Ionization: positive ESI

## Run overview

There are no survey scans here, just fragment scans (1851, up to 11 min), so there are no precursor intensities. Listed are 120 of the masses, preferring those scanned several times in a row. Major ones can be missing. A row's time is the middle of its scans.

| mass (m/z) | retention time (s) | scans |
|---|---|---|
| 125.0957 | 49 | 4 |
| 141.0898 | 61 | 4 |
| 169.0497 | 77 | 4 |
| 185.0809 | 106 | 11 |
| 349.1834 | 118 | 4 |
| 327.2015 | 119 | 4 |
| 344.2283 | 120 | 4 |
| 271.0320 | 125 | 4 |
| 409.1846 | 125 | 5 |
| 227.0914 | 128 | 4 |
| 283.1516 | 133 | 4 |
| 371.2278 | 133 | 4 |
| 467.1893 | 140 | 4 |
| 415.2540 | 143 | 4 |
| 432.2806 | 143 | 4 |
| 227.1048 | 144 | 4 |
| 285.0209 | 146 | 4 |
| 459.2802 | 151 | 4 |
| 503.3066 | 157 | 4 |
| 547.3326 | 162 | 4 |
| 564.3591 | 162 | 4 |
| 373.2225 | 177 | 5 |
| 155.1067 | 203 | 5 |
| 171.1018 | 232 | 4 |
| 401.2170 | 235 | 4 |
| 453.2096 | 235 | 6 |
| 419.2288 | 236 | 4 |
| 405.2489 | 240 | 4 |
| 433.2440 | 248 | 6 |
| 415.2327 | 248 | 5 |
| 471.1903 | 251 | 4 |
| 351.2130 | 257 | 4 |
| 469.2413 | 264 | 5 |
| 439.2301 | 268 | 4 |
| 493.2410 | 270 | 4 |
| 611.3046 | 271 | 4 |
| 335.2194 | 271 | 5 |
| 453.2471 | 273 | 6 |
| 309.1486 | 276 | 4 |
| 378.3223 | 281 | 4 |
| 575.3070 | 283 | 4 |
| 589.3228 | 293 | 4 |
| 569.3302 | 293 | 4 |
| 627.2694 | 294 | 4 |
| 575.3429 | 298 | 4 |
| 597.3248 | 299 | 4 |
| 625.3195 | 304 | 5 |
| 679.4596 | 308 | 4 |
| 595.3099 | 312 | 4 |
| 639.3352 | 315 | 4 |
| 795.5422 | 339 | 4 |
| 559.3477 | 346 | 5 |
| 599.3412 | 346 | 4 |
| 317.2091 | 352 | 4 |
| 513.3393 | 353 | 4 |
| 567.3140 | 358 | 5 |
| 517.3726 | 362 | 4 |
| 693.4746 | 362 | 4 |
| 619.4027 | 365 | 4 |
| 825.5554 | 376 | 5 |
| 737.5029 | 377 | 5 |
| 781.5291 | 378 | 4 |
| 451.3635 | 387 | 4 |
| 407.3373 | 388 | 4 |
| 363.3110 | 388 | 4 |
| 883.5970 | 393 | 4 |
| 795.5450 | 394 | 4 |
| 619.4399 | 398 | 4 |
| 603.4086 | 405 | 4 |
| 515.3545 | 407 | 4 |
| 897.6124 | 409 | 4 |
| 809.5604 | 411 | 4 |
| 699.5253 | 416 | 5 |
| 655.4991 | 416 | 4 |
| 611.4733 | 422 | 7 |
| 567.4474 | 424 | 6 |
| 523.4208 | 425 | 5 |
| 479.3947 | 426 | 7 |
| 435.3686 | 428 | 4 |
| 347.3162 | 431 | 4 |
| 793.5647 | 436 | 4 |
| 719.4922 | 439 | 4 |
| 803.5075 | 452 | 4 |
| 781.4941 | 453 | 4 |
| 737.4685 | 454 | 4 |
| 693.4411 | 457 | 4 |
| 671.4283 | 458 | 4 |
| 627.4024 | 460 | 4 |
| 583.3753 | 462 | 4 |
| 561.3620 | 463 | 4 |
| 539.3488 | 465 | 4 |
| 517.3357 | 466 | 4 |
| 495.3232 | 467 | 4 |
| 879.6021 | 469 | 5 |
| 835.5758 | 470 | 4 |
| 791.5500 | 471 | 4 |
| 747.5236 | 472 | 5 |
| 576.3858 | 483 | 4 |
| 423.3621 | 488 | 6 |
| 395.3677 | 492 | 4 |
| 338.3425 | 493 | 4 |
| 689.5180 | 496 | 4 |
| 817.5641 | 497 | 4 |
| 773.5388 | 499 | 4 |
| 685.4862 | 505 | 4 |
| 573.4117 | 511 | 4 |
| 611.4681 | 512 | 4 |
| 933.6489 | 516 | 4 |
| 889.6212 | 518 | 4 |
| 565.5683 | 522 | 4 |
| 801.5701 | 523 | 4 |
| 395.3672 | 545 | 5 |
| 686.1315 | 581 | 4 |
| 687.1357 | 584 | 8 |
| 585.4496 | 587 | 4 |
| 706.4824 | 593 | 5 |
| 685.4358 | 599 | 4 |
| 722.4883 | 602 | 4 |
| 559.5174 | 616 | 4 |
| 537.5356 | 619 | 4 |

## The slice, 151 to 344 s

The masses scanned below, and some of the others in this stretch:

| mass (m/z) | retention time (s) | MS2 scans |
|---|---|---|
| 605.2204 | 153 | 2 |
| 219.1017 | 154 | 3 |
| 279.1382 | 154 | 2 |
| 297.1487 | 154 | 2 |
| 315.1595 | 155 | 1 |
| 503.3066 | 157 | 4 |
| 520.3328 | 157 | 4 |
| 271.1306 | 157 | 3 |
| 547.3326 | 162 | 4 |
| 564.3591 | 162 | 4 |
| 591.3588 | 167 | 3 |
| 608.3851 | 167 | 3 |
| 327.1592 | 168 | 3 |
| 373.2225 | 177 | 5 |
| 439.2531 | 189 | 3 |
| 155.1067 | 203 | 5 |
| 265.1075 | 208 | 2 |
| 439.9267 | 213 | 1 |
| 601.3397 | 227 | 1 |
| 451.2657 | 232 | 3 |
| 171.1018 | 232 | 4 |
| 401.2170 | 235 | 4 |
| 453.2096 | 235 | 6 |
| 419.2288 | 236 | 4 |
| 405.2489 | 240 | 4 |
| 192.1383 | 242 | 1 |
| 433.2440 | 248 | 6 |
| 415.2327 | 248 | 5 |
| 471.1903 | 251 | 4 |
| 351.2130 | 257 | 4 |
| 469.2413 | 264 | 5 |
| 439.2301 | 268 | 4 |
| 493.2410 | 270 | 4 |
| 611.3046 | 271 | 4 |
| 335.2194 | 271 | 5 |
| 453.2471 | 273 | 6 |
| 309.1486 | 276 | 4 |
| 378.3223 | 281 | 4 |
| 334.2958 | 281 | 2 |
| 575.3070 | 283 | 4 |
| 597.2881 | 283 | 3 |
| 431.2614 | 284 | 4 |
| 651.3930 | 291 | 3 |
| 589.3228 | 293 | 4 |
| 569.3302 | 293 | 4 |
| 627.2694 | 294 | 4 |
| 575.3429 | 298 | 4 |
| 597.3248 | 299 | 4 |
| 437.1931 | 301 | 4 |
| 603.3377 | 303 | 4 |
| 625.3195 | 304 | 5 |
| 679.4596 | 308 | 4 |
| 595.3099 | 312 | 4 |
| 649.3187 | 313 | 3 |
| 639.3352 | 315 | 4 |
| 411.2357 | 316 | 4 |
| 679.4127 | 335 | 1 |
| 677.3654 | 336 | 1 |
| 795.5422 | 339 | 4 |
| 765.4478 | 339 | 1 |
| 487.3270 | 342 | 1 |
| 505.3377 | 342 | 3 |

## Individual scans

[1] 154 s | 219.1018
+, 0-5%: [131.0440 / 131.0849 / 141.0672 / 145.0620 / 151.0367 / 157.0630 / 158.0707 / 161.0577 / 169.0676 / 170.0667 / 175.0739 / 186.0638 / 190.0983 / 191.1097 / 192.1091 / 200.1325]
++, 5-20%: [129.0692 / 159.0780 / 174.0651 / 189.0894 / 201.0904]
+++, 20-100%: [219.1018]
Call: Composition C13H15O3+; not identified further. This scan alone may not settle the call.

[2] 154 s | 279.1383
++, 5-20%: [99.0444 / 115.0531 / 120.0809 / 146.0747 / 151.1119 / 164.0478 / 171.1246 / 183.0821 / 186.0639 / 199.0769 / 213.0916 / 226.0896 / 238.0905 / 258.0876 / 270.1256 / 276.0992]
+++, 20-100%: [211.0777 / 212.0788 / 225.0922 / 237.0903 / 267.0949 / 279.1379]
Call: Precursor loses C3H6 to 237.0903. Low-mass fragments fit 120.0809 C8H10N+, 99.0444 C5H7O2+.

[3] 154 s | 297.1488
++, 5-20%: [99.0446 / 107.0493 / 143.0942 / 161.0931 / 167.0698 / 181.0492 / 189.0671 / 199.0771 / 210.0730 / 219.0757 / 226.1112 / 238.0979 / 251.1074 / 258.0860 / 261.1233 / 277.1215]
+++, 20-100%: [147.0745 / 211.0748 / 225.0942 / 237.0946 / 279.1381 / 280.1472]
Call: Composition C19H21O3+; not identified further.

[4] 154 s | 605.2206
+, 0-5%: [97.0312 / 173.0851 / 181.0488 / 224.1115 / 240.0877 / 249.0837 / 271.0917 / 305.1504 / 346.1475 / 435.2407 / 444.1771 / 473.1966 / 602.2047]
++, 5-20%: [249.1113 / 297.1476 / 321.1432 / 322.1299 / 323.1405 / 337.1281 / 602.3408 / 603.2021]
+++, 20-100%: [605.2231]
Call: Composition C28H38NaO13+; not identified further. This scan alone may not settle the call.

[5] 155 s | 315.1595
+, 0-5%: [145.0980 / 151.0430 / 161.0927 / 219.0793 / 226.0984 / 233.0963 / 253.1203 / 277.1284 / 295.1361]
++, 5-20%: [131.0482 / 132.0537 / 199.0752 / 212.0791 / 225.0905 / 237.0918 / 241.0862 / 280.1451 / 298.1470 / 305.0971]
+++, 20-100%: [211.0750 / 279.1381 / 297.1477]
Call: Composition C19H23O4+; not identified further. (p = 1.00).
Fragment ions:
  m/z 297.1477 C19H21O3+ (H2O lost)
  m/z 280.1451 C19H20O2+•
  m/z 279.1381 C19H19O2+ (2 H2O lost)
  m/z 241.0862 C15H13O3+ (C4H10O lost)
  m/z 237.0918 C16H13O2+
  m/z 225.0905 C15H13O2+ (C4H10O2 lost)
  m/z 211.0750 C14H11O2+ (C5H12O2 lost)
  m/z 199.0752 C13H11O2+ (C6H12O2 lost)
  m/z 131.0482 C9H7O+ (C10H16O3 lost)

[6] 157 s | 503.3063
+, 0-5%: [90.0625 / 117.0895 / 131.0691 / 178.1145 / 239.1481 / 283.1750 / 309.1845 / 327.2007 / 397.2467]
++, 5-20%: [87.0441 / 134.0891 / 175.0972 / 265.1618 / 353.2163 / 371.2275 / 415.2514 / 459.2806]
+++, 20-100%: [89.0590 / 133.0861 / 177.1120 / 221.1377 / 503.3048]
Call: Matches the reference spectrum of undecaethylene glycol. Formula C22H46O12, ion [M+H]+, structure OCCOCCOCCOCCOCCOCCOCCOCCOCCOCCOCCO. Belongs to Organic oxygen compounds > Organooxygen compounds.
Fragment ions:
  m/z 503.3048 precursor
  m/z 459.2806 C20H43O11+ (C2H4O lost)
  m/z 327.2007 C14H31O8+ from *OCCOCCOCCOCCOCCOCCOCCO
  m/z 283.1750 C12H27O7+ from *OCCOCCOCCOCCOCCOCCO
  m/z 239.1481 C10H23O6+ from *OCCOCCOCCOCCOCCO
  m/z 221.1377 C10H21O5+ from *CCOCCOCCOCCOCCO
  m/z 177.1120 C8H17O4+ from *CCOCCOCCOCCO
  m/z 175.0972 C8H15O4+
  m/z 133.0861 C6H13O3+ from *CCOCCOCCO
  m/z 131.0691 C6H11O3+
  m/z 89.0590 C4H9O2+ from *CCOCCO
  m/z 87.0441 C4H7O2+

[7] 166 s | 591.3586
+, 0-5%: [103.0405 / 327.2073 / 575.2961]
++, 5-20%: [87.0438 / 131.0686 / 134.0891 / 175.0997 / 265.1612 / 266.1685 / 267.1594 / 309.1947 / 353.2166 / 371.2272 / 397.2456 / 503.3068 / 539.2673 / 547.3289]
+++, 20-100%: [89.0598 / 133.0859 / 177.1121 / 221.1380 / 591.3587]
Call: [M+H]+ of C26H54O14. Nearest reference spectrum HO-PEG13-OH, OCCOCCOCCOCCOCCOCCOCCOCCOCCOCCOCCOCCOCCO; the fit is partial, so an isomer is as likely.
Fragment ions:
  m/z 591.3587 precursor
  m/z 221.1380 C10H21O5+
  m/z 177.1121 C8H17O4+
  m/z 133.0859 C6H13O3+
  m/z 89.0598 C4H9O2+
  m/z 87.0438 C4H7O2+

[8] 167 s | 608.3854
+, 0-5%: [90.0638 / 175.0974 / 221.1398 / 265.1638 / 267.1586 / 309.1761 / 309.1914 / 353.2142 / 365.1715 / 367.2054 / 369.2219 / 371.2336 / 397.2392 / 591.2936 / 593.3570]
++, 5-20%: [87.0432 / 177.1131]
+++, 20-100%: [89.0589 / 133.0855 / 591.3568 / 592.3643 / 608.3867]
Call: Comes out with scan 7, and together they fit one molecule, C26H54O14, as [M+H]+ there and [M+NH4]+ here. Likely HO-PEG13-OH, OCCOCCOCCOCCOCCOCCOCCOCCOCCOCCOCCOCCOCCO (C26H54O14, [M+NH4]+). (p = 0.84). Class: Organooxygen compounds.
Structure candidates for C26H54O14 [M+NH4]+, most likely first:
  HO-PEG13-OH, OCCOCCOCCOCCOCCOCCOCCOCCOCCOCCOCCOCCOCCO: 84%
  none of these: 16%
Fragment ions:
  m/z 608.3867 precursor
  m/z 591.3568 C26H55O14+ (NH3 lost)
  m/z 267.1586 C15H23O4+
  m/z 133.0855 C6H13O3+ from *CCOCCOCCO
  m/z 89.0589 C4H9O2+ from *CCOCCO
  m/z 87.0432 C4H7O2+

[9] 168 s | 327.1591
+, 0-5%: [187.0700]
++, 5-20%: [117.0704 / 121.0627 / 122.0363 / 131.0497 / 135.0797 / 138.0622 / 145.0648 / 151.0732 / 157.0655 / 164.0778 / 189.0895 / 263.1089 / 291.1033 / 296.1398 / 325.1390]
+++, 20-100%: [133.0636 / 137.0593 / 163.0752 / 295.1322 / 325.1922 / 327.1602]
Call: Composition C20H23O4+; not identified further. (p = 1.00).
Fragment ions:
  m/z 327.1602 precursor
  m/z 296.1398 C19H20O3+•
  m/z 295.1322 C19H19O3+ (CH4O lost)
  m/z 163.0752 C10H11O2+ (C10H12O2 lost)
  m/z 157.0655 C11H9O+ (C9H14O3 lost)
  m/z 145.0648 C10H9O+ (C10H14O3 lost)
  m/z 137.0593 C8H9O2+ (C12H14O2 lost)
  m/z 135.0797 C9H11O+ (C11H12O3 lost)
  m/z 131.0497 C9H7O+ (C11H16O3 lost)
  m/z 117.0704 C9H9+

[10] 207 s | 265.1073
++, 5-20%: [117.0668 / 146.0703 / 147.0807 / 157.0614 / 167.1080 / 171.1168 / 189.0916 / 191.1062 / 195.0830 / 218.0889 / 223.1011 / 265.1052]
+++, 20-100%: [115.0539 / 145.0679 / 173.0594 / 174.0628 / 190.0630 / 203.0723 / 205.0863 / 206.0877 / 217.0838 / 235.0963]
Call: Composition C14H17O5+; not identified further. (p = 1.00).
Fragment ions:
  m/z 265.1052 precursor
  m/z 235.0963 C13H15O4+ (CH2O lost)
  m/z 205.0863 C12H13O3+ (C2H4O2 lost)
  m/z 191.1062 C12H15O2+ (C2H2O3 lost)
  m/z 190.0630 C11H10O3+•
  m/z 189.0916 C12H13O2+ (C2H4O3 lost)
  m/z 173.0594 C11H9O2+ (C3H8O3 lost)
  m/z 147.0807 C10H11O+ (C4H6O4 lost)
  m/z 115.0539 C9H7+ (C5H10O5 lost)

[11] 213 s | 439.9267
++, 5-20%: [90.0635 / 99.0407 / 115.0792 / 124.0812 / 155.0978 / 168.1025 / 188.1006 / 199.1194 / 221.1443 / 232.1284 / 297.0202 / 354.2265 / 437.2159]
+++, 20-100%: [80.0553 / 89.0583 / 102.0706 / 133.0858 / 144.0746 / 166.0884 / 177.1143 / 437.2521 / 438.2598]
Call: Low-mass fragments fit 168.1025 C9H14NO2+, 133.0858 C6H13O3+.

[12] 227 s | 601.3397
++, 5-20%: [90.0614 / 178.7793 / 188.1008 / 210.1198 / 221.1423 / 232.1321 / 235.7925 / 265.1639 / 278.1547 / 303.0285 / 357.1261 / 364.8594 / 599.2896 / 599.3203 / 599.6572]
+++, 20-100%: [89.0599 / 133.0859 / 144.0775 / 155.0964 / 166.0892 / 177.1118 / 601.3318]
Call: Low-mass fragments fit 133.0859 C6H13O3+, 89.0599 C4H9O2+.

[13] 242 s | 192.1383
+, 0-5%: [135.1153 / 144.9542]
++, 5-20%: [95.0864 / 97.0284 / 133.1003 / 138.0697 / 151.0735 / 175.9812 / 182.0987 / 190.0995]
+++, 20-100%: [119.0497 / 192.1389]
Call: Composition C12H18NO+; not identified further. (p = 0.99).
Fragment ions:
  m/z 192.1389 precursor
  m/z 133.1003 C10H13+ (C2H5NO lost)
  m/z 119.0497 C8H7O+ (C4H11N lost)
  m/z 95.0864 C7H11+ (C5H7NO lost)

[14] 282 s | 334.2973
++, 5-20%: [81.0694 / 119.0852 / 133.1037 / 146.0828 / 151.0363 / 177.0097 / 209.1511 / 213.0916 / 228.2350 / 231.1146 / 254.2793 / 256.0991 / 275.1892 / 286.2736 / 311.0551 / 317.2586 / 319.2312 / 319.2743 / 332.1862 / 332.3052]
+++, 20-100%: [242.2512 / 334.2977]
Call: Low-mass fragments fit 119.0852 C9H11+, 81.0694 C6H9+.

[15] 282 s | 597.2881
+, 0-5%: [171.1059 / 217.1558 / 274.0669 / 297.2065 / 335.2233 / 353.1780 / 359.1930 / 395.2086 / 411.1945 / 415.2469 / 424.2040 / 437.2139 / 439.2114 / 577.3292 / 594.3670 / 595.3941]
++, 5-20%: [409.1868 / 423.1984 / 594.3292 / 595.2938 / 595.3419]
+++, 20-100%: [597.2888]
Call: Tentative composition C28H46NaO12+. This scan alone may not settle the call.

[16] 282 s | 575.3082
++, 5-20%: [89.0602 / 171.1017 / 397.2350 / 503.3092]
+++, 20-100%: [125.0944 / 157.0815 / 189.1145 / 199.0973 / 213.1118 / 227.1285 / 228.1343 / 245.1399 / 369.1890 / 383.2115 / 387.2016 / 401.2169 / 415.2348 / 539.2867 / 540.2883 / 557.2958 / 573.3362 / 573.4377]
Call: Tentative composition C28H47O12+.
Fragment ions:
  m/z 557.2958 C28H45O11+ (H2O lost)
  m/z 539.2867 C28H43O10+ (2 H2O lost)
  m/z 401.2169 C20H33O8+ (C8H14O4 lost)
  m/z 397.2350 C25H33O4+
  m/z 387.2016 C19H31O8+ (C9H16O4 lost)
  m/z 369.1890 C19H29O7+
  m/z 227.1285 C12H19O4+
  m/z 213.1118 C11H17O4+
  m/z 171.1017 C9H15O3+
  m/z 89.0602 C4H9O2+

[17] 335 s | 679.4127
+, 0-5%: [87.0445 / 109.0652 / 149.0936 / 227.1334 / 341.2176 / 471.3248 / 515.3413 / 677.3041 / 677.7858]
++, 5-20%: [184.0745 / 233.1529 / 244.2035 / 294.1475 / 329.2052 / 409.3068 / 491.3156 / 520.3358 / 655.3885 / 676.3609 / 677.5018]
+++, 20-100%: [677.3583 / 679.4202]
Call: Low-mass fragments fit 109.0652 C7H9O+, 87.0445 C4H7O2+.

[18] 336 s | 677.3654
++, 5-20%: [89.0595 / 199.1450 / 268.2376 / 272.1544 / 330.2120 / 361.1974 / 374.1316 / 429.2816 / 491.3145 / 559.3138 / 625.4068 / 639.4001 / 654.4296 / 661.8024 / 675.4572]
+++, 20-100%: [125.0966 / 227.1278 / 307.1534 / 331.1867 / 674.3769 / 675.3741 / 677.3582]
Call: Low-mass fragments fit 125.0966 C8H13O+, 89.0595 C4H9O2+.

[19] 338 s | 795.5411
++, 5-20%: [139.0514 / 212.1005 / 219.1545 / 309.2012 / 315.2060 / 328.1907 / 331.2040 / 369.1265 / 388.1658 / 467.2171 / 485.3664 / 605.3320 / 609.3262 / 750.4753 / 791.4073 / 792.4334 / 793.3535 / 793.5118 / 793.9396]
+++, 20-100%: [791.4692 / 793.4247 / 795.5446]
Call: Tentative composition C39H80NaO14+. This ion alone may not settle the call.

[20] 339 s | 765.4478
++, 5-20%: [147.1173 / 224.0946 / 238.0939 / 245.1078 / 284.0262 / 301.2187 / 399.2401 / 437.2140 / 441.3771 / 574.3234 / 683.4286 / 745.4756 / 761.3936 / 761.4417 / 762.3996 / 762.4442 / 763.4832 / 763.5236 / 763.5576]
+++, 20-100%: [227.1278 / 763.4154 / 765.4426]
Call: Low-mass fragments fit 147.1173 C11H15+.

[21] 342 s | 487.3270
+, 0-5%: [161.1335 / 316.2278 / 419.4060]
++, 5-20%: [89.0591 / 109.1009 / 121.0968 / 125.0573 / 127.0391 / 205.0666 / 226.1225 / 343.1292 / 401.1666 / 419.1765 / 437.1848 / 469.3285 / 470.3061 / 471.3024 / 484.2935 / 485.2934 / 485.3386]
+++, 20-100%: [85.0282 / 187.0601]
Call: Tentative composition C26H47O8+. (p = 0.80).
Structure candidates for C26H46O8 [M+H]+, most likely first:
  CCCCCC1CCCCCCCCCCCC(=O)OC2C(O1)OC(COC(C)=O)C(O)C2O: 14%
  CCCCCCC1CCCCCCCCCCC(=O)OC2C(O1)OC(COC(C)=O)C(O)C2O: 7%
  none of these: 79%
Fragment ions:
  m/z 187.0601 C8H11O5+
  m/z 127.0391 C6H7O3+
  m/z 109.1009 C8H13+
  m/z 89.0591 C4H9O2+
  m/z 85.0282 C4H5O2+

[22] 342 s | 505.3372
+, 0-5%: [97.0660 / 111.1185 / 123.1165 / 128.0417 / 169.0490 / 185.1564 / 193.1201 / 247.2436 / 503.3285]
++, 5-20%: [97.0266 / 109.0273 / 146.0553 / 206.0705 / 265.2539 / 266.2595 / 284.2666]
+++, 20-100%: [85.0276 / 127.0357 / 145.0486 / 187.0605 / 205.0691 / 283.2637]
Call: Tentative composition C26H49O9+. This scan alone may not settle the call. (p = 0.77).
Structure candidates for C26H48O9 [M+H]+, most likely first:
  CCCCCCCCCCCCC(CCCCC(=O)O)OC1OC(COC(C)=O)C(O)C(O)C1O: 22%
  none of these: 78%
Fragment ions:
  m/z 283.2637 C18H35O2+
  m/z 187.0605 C8H11O5+
  m/z 145.0486 C6H9O4+
  m/z 109.0273 C6H5O2+
  m/z 85.0276 C4H5O2+

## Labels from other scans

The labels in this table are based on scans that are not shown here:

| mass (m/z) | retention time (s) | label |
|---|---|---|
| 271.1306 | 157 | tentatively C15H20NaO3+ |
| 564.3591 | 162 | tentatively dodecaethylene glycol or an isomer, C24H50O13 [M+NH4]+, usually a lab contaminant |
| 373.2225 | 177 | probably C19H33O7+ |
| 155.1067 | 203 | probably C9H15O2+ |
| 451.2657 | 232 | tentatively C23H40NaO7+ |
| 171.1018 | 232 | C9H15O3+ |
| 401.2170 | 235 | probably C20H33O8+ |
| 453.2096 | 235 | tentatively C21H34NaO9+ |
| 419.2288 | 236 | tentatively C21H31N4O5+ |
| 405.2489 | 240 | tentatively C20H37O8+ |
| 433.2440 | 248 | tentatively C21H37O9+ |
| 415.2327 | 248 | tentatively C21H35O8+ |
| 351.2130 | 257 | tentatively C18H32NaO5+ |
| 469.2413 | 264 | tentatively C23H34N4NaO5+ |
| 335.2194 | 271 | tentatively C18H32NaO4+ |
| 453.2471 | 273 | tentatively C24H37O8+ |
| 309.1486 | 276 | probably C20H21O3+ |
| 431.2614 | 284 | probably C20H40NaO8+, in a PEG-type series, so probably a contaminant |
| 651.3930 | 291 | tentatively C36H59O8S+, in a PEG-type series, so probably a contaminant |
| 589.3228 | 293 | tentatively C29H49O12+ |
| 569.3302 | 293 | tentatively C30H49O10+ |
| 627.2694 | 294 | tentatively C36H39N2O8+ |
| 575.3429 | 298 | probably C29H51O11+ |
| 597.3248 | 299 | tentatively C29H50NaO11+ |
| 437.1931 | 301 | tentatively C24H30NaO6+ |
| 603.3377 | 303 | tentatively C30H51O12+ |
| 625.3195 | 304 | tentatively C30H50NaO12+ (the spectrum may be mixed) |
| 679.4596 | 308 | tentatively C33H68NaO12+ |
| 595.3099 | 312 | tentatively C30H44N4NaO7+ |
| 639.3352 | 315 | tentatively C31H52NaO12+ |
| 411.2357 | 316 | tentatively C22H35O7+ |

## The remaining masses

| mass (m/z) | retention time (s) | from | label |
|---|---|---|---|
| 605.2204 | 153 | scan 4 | probably C28H38NaO13+ |
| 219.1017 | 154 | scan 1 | probably C13H15O3+ |
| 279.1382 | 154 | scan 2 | unknown |
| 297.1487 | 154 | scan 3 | probably C19H21O3+ |
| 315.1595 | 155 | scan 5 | C19H23O4+ |
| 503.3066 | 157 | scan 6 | putatively undecaethylene glycol, C22H46O12 [M+H]+, usually a lab contaminant |
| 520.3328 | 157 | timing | probably [M+NH4]+ of the molecule that gives 503.3066 (putatively undecaethylene glycol), usually a lab contaminant |
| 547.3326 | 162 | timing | probably [M+H]+ of the molecule that gives 564.3591 (tentatively dodecaethylene glycol or an isomer), usually a lab contaminant |
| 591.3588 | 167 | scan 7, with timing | probably [M+H]+ of the molecule that gives 608.3851 (likely HO-PEG13-OH), usually a lab contaminant |
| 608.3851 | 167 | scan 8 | likely HO-PEG13-OH, C26H54O14 [M+NH4]+, usually a lab contaminant |
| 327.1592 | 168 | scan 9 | C20H23O4+ |
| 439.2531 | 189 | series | likely a PEG-type polymer or detergent, in a series 44.026 Da apart in neutral mass |
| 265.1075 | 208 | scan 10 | C14H17O5+ |
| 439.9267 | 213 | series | likely a PEG-type polymer or detergent, in a series 44.026 Da apart in neutral mass |
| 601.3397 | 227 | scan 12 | unknown |
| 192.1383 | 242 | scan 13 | C12H18NO+ |
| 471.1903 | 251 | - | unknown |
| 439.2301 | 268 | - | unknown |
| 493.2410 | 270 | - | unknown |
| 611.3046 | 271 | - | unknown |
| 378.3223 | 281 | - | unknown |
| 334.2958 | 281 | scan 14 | unknown |
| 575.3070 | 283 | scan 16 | tentatively C28H47O12+ |
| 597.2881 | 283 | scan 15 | tentatively C28H46NaO12+ |
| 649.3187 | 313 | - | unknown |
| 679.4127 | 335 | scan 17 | unknown |
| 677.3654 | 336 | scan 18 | unknown |
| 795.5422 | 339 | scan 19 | tentatively C39H80NaO14+ |
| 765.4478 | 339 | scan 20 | unknown |
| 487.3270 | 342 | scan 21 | tentatively C26H47O8+ |
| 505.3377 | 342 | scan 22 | tentatively C26H49O9+ |

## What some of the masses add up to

- At 157 s, 2 masses probably come from one molecule, putatively undecaethylene glycol (C22H46O12), usually a lab contaminant: 503.3066 [M+H]+ and 520.3328 [M+NH4]+.
- At 162 s, 2 masses probably come from one molecule, tentatively dodecaethylene glycol or an isomer (C24H50O13), usually a lab contaminant: 564.3591 [M+NH4]+ and 547.3326 [M+H]+.
- At 167 s, 2 masses probably come from one molecule, likely HO-PEG13-OH (C26H54O14), usually a lab contaminant: 608.3851 [M+NH4]+ and 591.3588 [M+H]+.